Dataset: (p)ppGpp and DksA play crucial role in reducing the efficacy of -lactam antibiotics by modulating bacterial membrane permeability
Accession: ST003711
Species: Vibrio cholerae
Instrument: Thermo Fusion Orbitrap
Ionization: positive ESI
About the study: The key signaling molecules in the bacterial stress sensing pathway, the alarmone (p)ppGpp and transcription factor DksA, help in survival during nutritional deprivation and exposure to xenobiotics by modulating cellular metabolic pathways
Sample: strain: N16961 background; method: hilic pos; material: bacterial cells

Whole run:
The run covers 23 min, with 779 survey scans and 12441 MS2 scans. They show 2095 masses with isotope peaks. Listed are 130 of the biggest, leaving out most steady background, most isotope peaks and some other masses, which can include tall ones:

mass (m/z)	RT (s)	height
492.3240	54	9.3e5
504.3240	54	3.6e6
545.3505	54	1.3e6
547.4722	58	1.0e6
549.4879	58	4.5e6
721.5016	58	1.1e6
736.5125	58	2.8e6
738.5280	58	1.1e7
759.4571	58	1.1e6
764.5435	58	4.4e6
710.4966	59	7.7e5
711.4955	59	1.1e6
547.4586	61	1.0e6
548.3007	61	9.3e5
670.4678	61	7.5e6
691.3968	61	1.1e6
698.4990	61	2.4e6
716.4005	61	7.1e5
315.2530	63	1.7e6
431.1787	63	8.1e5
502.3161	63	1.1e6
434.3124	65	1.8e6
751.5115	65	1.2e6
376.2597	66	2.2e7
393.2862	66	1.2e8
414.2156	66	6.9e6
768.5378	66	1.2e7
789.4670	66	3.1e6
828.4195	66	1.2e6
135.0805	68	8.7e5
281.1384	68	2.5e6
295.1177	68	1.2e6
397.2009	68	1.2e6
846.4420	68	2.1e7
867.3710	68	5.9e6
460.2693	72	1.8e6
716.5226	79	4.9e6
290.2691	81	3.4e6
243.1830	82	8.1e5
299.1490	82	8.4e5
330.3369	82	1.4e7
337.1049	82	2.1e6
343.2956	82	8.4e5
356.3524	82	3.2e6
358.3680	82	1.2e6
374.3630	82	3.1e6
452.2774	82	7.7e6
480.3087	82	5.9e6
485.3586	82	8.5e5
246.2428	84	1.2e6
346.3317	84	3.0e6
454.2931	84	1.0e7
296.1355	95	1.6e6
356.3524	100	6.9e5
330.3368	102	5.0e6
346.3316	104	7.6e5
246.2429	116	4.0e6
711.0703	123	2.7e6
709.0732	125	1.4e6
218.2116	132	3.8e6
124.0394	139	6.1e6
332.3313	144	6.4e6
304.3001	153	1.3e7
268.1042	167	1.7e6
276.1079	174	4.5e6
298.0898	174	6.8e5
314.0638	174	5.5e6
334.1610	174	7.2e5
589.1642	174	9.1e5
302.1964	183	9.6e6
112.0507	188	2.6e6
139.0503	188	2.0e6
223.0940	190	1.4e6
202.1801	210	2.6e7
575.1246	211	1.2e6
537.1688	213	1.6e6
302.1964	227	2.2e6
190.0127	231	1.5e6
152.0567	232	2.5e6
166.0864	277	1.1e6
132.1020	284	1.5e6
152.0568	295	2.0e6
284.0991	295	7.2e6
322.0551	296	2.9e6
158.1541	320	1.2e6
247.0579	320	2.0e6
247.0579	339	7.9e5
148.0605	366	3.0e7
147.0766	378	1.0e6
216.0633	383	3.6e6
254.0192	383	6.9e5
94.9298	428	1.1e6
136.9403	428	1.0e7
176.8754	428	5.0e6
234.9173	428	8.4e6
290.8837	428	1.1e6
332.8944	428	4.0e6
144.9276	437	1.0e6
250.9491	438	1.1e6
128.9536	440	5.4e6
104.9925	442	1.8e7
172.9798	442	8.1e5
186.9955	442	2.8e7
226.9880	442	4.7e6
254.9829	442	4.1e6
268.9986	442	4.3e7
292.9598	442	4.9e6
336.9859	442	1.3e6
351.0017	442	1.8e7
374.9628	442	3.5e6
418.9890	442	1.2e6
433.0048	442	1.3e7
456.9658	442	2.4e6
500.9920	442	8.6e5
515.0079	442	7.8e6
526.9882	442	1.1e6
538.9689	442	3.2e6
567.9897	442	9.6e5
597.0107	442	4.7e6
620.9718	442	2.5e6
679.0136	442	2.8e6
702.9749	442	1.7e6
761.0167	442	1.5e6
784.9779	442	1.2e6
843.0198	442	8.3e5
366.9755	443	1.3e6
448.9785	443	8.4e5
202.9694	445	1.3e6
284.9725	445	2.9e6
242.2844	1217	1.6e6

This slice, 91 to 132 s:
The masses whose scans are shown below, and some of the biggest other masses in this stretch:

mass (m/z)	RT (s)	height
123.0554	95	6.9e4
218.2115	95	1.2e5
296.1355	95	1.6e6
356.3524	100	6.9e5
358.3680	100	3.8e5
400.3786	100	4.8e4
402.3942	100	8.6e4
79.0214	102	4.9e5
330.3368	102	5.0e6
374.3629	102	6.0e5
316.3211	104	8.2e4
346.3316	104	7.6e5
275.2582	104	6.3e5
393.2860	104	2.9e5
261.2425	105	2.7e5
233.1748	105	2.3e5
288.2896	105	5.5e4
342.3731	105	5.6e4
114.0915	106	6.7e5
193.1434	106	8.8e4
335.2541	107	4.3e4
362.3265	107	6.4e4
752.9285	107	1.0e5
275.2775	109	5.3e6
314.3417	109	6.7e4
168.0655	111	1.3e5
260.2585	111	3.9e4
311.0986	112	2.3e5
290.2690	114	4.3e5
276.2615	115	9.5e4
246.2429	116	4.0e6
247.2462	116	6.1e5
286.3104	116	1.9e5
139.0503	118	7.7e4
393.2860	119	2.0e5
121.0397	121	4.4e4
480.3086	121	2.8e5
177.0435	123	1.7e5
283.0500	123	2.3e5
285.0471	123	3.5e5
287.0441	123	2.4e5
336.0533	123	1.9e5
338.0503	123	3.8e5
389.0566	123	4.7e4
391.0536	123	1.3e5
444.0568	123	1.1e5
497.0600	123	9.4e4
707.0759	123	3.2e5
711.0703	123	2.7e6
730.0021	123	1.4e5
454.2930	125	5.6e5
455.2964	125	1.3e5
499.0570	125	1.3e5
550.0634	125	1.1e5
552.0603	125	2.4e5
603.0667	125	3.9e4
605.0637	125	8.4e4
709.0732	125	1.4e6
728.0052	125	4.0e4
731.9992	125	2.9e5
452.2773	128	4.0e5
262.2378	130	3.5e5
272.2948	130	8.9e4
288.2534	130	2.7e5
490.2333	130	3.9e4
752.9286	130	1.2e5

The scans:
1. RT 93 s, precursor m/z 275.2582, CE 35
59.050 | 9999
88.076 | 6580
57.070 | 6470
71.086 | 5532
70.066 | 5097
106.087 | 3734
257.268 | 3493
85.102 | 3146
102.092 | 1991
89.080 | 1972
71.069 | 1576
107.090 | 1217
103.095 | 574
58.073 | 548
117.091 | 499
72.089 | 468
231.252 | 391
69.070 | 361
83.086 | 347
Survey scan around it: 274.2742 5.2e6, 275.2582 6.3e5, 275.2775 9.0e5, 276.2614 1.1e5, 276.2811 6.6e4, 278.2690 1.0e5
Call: Unknown. The spectrum may be mixed.

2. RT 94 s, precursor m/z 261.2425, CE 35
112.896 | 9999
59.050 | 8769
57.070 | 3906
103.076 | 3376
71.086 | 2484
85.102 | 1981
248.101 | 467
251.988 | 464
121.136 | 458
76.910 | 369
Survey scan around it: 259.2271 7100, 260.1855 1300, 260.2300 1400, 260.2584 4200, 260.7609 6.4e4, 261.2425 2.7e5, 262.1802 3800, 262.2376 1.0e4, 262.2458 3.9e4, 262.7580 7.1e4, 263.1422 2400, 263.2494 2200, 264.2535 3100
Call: C15H33O3+; most likely C15H32O3 as [M+H]+. No structure assigned.
Peak formulas, by exact mass: 57.070 C4H9+; 59.050 C3H7O+; 71.086 C5H11+; 85.102 C6H13+; 103.076 C5H11O2+
Ranked candidates for C15H32O3 [M+H]+: 0.45 1-[2-(2-methoxyethoxy)ethoxy]decane, CCCCCCCCCCOCCOCCOC; 0.55 other

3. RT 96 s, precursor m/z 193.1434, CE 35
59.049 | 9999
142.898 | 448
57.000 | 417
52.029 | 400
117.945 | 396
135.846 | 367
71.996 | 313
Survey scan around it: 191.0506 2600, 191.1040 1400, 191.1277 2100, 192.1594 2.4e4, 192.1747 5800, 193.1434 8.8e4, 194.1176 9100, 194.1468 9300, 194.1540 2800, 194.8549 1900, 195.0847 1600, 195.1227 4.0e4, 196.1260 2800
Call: Best ion formula, uncertain: C9H21O4+.
Peak formulas, by exact mass: 59.049 C3H7O+

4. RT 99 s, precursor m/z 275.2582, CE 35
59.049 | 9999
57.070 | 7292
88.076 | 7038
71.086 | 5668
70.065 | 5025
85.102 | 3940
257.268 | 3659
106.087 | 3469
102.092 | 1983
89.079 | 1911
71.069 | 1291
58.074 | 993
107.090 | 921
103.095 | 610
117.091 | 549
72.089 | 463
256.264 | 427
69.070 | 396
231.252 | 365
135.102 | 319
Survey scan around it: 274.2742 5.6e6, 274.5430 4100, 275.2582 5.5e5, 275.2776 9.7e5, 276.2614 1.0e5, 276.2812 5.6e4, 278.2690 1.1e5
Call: No confident match or formula. The spectrum may be mixed.

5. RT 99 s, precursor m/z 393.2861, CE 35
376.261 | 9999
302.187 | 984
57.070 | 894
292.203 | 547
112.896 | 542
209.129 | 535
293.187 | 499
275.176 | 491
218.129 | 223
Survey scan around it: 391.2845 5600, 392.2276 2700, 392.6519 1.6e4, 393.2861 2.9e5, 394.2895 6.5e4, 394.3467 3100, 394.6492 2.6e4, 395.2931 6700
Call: Tentatively CC(C)(C)C(=O)Nc1cc(NC(=O)C(C)(C)C)cc(NC(=O)C(C)(C)C)c1 (C21H33N3O3, [M+NH4]+). Class: Benzene and substituted derivatives.
Peak formulas, by exact mass: 57.070 C4H9+; 209.129 C11H17N2O2+; 275.176 C16H23N2O2+; 292.203 C16H26N3O2+; 293.187 C16H25N2O3+; 376.261 C21H34N3O3+ loss of NH3
Ranked candidates for C21H33N3O3 [M+NH4]+: 0.65 CC(C)(C)C(=O)Nc1cc(NC(=O)C(C)(C)C)cc(NC(=O)C(C)(C)C)c1; 0.05 N-[3,5-bis(2-methylbutanoylamino)phenyl]-2-methylbutanamide, CCC(C)C(=O)Nc1cc(NC(=O)C(C)CC)cc(NC(=O)C(C)CC)c1; 0.30 other

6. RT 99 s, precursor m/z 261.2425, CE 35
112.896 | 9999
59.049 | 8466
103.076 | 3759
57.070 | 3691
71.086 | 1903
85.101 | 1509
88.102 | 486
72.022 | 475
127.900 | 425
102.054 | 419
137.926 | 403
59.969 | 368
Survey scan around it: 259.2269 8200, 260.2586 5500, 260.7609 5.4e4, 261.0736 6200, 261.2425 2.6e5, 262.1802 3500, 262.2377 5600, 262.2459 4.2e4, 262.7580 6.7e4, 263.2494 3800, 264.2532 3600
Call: C15H33O3+; most likely C15H32O3 as [M+H]+. No structure assigned.
Peak formulas, by exact mass: 57.070 C4H9+; 59.049 C3H7O+; 71.086 C5H11+; 85.101 C6H13+; 103.076 C5H11O2+
Ranked candidates for C15H32O3 [M+H]+: 0.45 1-[2-(2-methoxyethoxy)ethoxy]decane, CCCCCCCCCCOCCOCCOC; 0.55 other

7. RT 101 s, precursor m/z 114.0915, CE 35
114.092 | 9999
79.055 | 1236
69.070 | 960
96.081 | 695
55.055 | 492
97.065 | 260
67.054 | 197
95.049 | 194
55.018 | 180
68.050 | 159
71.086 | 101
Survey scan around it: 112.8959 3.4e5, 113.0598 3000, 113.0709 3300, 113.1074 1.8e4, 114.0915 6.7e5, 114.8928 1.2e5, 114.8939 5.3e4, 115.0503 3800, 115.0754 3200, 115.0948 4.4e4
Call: Ion formula C6H12NO+; adduct and structure open.
Peak formulas, by exact mass: 55.018 C3H3O+ loss of C3H9N; 55.055 C4H7+ loss of C2H5NO; 67.054 C5H7+ loss of CH5NO; 68.050 C4H6N+ loss of C2H6O; 69.070 C5H9+ loss of CH3NO; 71.086 C5H11+ loss of HNCO; 79.055 C6H7+ loss of H2O + NH3; 96.081 C6H10N+ loss of H2O; 97.065 C6H9O+ loss of NH3; 114.092 C6H12NO+ precursor

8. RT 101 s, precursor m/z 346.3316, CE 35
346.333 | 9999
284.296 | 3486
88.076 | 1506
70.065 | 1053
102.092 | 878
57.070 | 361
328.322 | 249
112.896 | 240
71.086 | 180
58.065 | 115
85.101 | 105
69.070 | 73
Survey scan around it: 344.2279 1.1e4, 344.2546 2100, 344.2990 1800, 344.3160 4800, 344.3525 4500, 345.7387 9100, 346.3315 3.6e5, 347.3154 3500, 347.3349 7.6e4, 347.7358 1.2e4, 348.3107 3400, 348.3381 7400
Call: [M+H]+ of C20H43NO3; a weak lead is 2-[2-(2-hydroxyethoxy)ethyl-tetradecylamino]ethanol, CCCCCCCCCCCCCCN(CCO)CCOCCO or something close to it.
Peak formulas, by exact mass: 57.070 C4H9+; 70.065 C4H8N+; 71.086 C5H11+; 88.076 C4H10NO+; 102.092 C5H12NO+; 284.296 C18H38NO+ loss of C2H6O2; 328.322 C20H42NO2+ loss of H2O; 346.333 C20H44NO3+ precursor

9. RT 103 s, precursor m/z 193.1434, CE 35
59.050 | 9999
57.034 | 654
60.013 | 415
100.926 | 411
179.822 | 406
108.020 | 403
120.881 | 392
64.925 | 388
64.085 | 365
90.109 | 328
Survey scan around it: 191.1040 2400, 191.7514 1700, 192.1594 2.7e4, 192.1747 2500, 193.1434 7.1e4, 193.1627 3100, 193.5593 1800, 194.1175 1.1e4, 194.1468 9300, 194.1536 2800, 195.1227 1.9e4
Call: Best ion formula, uncertain: C9H21O4+.
Peak formulas, by exact mass: 57.034 C3H5O+; 59.050 C3H7O+
Ranked candidates for C9H20O4 [M+H]+: 0.22 2-[2-(2-hydroxypropoxy)propoxy]propan-1-ol, CC(O)COC(C)COC(C)CO; 0.03 CC(CO)OCCCOCCCO (in silico); 0.75 other

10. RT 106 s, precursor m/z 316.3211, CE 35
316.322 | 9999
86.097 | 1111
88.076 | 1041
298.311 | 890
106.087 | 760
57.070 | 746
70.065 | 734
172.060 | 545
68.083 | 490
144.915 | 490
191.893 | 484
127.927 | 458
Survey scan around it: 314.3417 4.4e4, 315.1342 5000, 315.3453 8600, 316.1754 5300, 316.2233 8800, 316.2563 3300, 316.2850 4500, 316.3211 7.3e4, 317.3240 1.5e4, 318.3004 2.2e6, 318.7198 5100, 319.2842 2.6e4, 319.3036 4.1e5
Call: C19H42NO2+; most likely C19H41NO2 as [M+H]+. No structure assigned.
Peak formulas, by exact mass: 57.070 C4H9+; 70.065 C4H8N+; 86.097 C5H12N+; 88.076 C4H10NO+; 106.087 C4H12NO2+; 316.322 C19H42NO2+ precursor
Ranked candidates: 0.46 2-[2-hydroxyethyl(pentadecyl)amino]ethanol, CCCCCCCCCCCCCCCN(CCO)CCO as [M+H]+; 0.13 FA 19:0, CCCCCCCCCCCCCCCCCCC(=O)O as [M+NH4]+; 0.07 Methyl stearate, CCCCCCCCCCCCCCCCCC(=O)OC as [M+NH4]+; 0.34 other

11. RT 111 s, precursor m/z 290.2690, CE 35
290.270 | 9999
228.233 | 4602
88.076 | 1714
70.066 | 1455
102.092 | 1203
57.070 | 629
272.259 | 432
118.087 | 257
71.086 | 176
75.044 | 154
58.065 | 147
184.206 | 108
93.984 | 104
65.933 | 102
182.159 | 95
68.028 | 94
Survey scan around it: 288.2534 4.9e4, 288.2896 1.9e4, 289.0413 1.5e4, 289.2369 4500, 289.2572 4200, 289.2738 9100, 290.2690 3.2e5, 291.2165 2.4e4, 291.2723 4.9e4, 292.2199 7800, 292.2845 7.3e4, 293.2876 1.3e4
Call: Ion formula C16H36NO3+; adduct and structure open.
Peak formulas, by exact mass: 57.070 C4H9+; 70.066 C4H8N+; 88.076 C4H10NO+; 102.092 C5H12NO+; 118.087 C5H12NO2+; 228.233 C14H30NO+ loss of C2H6O2; 272.259 C16H34NO2+ loss of H2O; 290.270 C16H36NO3+ precursor

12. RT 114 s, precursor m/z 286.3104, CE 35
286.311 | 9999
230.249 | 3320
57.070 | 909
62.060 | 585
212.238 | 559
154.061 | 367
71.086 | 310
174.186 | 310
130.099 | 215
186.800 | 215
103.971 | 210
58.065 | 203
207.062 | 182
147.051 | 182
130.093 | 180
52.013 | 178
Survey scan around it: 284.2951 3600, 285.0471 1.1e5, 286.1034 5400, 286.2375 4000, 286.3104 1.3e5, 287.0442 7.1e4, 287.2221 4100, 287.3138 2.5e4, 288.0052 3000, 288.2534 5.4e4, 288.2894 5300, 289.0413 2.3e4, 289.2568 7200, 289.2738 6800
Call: C18H40NO+; most likely C18H39NO as [M+H]+. No structure assigned.
Peak formulas, by exact mass: 57.070 C4H9+; 58.065 C3H8N+; 62.060 C2H8NO+; 71.086 C5H11+; 174.186 C10H24NO+; 212.238 C14H30N+ loss of C4H10O; 230.249 C14H32NO+ loss of C4H8; 286.311 C18H40NO+ precursor

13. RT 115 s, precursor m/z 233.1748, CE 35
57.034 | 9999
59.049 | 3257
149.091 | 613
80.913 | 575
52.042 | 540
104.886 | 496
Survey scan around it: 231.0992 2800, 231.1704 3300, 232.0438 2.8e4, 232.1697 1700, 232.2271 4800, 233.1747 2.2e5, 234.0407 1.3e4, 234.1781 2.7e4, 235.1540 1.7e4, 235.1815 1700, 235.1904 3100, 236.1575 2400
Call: Best ion formula, uncertain: C12H25O4+.
Peak formulas, by exact mass: 57.034 C3H5O+; 59.049 C3H7O+
Ranked candidates: 0.05 Tetrapropylene glycol, CC(O)COC(C)COC(C)COC(C)CO as [M+H-H2O]+; 0.04 3-[3-(3-prop-2-enoxypropoxy)propoxy]propan-1-ol, C=CCOCCCOCCCOCCCO as [M+H]+; 0.03 CC=COC(C)COCC(C)OCC(C)O as [M+H]+ (in silico); 0.88 other

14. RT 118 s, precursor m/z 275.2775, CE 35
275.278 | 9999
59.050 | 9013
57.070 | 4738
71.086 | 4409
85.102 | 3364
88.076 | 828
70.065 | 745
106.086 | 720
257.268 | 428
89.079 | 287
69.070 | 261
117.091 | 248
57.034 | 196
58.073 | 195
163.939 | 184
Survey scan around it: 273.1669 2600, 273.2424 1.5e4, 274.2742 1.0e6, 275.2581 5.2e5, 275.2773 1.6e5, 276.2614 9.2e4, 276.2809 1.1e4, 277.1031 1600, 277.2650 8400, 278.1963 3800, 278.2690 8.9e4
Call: Ion formula C16H36NO2+; adduct and structure open. What was isolated is the M+1 isotope of that ion. The spectrum may be mixed.

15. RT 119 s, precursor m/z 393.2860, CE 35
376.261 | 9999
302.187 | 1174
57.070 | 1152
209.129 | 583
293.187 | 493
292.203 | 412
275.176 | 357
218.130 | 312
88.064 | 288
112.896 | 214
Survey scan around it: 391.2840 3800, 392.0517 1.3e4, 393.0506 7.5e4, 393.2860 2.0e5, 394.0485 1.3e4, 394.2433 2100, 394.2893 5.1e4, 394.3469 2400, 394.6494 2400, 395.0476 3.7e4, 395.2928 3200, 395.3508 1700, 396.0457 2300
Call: [M+NH4]+ of C21H33N3O3; a weak lead is CC(C)(C)C(=O)Nc1cc(NC(=O)C(C)(C)C)cc(NC(=O)C(C)(C)C)c1 or something close to it.
Peak formulas, by exact mass: 57.070 C4H9+; 209.129 C11H17N2O2+; 292.203 C16H26N3O2+; 293.187 C16H25N2O3+; 376.261 C21H34N3O3+ loss of NH3
Ranked candidates for C21H33N3O3 [M+NH4]+: 0.36 CC(C)(C)C(=O)Nc1cc(NC(=O)C(C)(C)C)cc(NC(=O)C(C)(C)C)c1; 0.64 other

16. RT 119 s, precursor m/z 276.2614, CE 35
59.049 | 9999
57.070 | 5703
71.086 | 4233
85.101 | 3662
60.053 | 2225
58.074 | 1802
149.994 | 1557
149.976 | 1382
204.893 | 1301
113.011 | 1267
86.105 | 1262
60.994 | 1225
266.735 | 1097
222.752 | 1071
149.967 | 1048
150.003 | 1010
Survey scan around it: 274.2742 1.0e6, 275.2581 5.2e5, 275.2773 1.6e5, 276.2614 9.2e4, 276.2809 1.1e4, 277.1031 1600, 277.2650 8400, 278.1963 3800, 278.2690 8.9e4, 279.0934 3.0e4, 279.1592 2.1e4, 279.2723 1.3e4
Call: C16H35O3+; most likely C16H34O3 as [M+H]+. No structure assigned. What was isolated is the M+1 isotope of that ion.

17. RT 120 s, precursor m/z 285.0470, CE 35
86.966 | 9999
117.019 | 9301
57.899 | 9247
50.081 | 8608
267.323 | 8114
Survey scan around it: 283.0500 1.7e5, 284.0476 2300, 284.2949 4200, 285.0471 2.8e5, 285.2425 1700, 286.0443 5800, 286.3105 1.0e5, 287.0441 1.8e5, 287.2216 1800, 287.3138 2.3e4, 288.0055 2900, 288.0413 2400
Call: Best ion formula, uncertain: C10H13N4O2S2+. This scan alone may not settle the call. Some main peaks are unassigned, so the spectrum may be mixed.

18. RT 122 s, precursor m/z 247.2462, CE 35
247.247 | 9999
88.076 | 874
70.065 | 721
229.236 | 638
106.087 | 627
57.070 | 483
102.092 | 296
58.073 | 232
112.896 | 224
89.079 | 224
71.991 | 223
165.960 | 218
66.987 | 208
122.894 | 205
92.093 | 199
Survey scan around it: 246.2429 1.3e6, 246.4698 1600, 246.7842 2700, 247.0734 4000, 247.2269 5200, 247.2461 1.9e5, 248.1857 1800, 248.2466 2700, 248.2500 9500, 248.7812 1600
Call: Ion formula C14H32NO2+; adduct and structure open. What was isolated is the M+1 isotope of that ion.

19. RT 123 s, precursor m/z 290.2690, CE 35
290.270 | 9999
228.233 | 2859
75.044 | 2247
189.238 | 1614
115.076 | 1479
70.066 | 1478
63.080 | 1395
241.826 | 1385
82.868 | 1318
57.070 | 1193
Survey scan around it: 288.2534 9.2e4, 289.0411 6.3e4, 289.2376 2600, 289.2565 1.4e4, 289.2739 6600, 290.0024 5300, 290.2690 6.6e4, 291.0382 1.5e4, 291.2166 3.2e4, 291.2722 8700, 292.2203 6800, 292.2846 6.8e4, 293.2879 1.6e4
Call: Best ion formula, uncertain: C16H36NO3+.
Peak formulas, by exact mass: 57.070 C4H9+; 70.066 C4H8N+; 75.044 C3H7O2+; 115.076 C6H11O2+; 228.233 C14H30NO+ loss of C2H6O2; 290.270 C16H36NO3+ precursor

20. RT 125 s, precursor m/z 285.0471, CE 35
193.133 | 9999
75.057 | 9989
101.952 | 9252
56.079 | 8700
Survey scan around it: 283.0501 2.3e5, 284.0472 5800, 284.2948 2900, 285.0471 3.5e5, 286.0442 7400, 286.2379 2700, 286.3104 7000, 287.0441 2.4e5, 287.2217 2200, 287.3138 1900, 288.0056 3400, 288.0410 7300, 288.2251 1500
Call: Best ion formula, uncertain: C10H13N4O2S2+. This scan alone may not settle the call. Some main peaks are unassigned, so the spectrum may be mixed.

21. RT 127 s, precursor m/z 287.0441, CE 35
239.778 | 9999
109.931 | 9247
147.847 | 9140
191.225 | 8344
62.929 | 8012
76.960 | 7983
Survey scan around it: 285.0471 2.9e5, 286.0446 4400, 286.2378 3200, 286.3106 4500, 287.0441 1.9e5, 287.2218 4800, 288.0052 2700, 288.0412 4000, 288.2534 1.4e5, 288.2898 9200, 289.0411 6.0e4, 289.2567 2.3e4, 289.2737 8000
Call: Reads as inorganic or metal-containing ion.

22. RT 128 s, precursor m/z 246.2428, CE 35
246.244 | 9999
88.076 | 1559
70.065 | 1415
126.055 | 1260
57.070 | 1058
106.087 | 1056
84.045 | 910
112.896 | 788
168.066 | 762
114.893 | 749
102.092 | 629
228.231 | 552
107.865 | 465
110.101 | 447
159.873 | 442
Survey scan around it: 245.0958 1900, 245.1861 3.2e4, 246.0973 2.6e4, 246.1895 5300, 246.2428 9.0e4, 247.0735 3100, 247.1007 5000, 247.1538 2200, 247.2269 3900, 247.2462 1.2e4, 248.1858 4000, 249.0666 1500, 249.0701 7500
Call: Ion formula C14H32NO2+; adduct and structure open.

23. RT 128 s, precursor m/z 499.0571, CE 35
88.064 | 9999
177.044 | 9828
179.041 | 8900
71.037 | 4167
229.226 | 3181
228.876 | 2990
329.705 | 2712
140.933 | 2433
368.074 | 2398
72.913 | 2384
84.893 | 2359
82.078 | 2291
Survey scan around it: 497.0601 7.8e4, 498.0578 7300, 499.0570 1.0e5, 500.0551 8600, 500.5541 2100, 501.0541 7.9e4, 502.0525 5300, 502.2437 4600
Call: Not annotated.

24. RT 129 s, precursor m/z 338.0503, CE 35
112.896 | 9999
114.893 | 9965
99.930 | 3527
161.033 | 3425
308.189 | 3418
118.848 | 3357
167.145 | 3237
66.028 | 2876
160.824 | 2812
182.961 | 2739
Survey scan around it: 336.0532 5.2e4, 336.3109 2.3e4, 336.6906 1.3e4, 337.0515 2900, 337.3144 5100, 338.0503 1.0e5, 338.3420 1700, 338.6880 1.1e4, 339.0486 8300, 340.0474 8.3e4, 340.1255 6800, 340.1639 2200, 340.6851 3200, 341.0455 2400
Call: Reads as inorganic or metal-containing ion.

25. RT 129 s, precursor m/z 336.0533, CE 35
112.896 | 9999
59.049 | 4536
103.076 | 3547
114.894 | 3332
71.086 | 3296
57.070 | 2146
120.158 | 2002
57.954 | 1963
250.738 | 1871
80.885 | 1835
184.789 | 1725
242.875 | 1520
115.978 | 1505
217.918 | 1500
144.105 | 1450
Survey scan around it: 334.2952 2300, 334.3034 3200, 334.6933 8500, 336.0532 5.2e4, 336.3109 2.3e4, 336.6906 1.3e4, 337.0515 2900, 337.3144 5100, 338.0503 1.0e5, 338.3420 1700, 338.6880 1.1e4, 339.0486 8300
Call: Not annotated.

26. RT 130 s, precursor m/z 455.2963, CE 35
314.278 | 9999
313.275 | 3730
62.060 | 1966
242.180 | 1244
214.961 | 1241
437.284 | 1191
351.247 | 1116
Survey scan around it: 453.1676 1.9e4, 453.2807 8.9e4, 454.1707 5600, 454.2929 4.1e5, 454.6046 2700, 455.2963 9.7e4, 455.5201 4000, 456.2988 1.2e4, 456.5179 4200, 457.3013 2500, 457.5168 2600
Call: Ion formula C21H45NO7P+; adduct and structure open. What was isolated is the M+1 isotope of that ion.

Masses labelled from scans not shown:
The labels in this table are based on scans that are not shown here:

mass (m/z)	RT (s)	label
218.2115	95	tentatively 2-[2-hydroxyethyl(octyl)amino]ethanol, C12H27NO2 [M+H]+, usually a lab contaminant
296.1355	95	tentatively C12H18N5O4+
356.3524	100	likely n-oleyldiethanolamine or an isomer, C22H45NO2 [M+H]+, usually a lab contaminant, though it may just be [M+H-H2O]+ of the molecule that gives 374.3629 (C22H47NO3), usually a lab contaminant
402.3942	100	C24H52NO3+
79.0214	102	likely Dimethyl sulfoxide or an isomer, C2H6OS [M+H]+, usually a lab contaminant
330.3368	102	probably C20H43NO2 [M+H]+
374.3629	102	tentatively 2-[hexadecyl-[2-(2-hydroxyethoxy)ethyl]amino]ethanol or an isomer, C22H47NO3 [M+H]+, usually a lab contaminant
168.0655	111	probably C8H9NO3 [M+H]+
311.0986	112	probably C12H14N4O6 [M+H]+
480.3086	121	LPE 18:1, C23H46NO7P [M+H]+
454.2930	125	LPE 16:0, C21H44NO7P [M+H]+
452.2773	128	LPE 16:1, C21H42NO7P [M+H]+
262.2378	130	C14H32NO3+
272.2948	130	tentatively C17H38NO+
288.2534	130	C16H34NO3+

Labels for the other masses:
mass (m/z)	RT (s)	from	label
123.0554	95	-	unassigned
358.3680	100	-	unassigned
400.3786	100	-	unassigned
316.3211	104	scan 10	probably C19H41NO2 [M+H]+
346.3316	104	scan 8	tentatively 2-[2-(2-hydroxyethoxy)ethyl-tetradecylamino]ethanol or an isomer, C20H43NO3 [M+H]+, usually a lab contaminant
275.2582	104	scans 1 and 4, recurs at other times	unassigned (perhaps background, or a peak's tail)
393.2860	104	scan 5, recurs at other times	tentatively CC(C)(C)C(=O)Nc1cc(NC(=O)C(C)(C)C)cc(NC(=O)C(C)(C)C)c1, C21H33N3O3 [M+NH4]+, usually a lab contaminant (perhaps background, or a peak's tail)
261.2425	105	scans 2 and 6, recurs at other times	probably C15H32O3 [M+H]+ (perhaps background, or a peak's tail)
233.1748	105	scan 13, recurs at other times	tentatively C12H25O4+ (perhaps background, or a peak's tail)
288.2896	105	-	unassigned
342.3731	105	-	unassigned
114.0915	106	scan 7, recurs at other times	C6H12NO+ (perhaps background, or a peak's tail)
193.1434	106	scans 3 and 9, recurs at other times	tentatively C9H21O4+ (perhaps background, or a peak's tail)
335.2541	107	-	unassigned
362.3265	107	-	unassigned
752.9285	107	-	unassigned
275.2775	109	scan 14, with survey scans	probably an isotope peak of 274.2742
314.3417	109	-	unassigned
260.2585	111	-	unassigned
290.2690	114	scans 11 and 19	C16H36NO3+
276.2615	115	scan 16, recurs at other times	perhaps an isotope peak of C16H35O3+ (perhaps background, or a peak's tail)
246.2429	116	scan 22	probably C14H32NO2+
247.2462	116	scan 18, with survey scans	probably an isotope peak of 246.2429
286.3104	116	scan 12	probably C18H39NO [M+H]+
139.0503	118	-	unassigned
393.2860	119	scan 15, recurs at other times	tentatively CC(C)(C)C(=O)Nc1cc(NC(=O)C(C)(C)C)cc(NC(=O)C(C)(C)C)c1 or an isomer, C21H33N3O3 [M+NH4]+, usually a lab contaminant (perhaps background, or a peak's tail)
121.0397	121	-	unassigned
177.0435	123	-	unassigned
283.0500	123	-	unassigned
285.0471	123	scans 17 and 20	tentatively C10H13N4O2S2+ (the spectrum may be mixed)
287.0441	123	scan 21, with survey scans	probably an isotope peak of 285.0471
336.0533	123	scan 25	unassigned
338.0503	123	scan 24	probably an inorganic or metal-containing ion
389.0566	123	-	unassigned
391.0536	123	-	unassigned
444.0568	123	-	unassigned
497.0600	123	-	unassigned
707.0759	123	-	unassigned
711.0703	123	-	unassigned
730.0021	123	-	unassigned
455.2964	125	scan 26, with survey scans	probably an isotope peak of 454.2930
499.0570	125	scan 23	unassigned
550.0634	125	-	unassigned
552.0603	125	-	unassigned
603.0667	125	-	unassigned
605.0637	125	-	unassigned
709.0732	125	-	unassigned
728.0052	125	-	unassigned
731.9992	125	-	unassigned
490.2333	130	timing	probably [M+K]+ of the molecule that gives 452.2773 (LPE 16:1)
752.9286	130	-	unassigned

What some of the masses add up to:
- At 128 s, 2 masses probably come from one molecule, LPE 16:1 (C21H42NO7P): 452.2773 [M+H]+ and 490.2333 [M+K]+.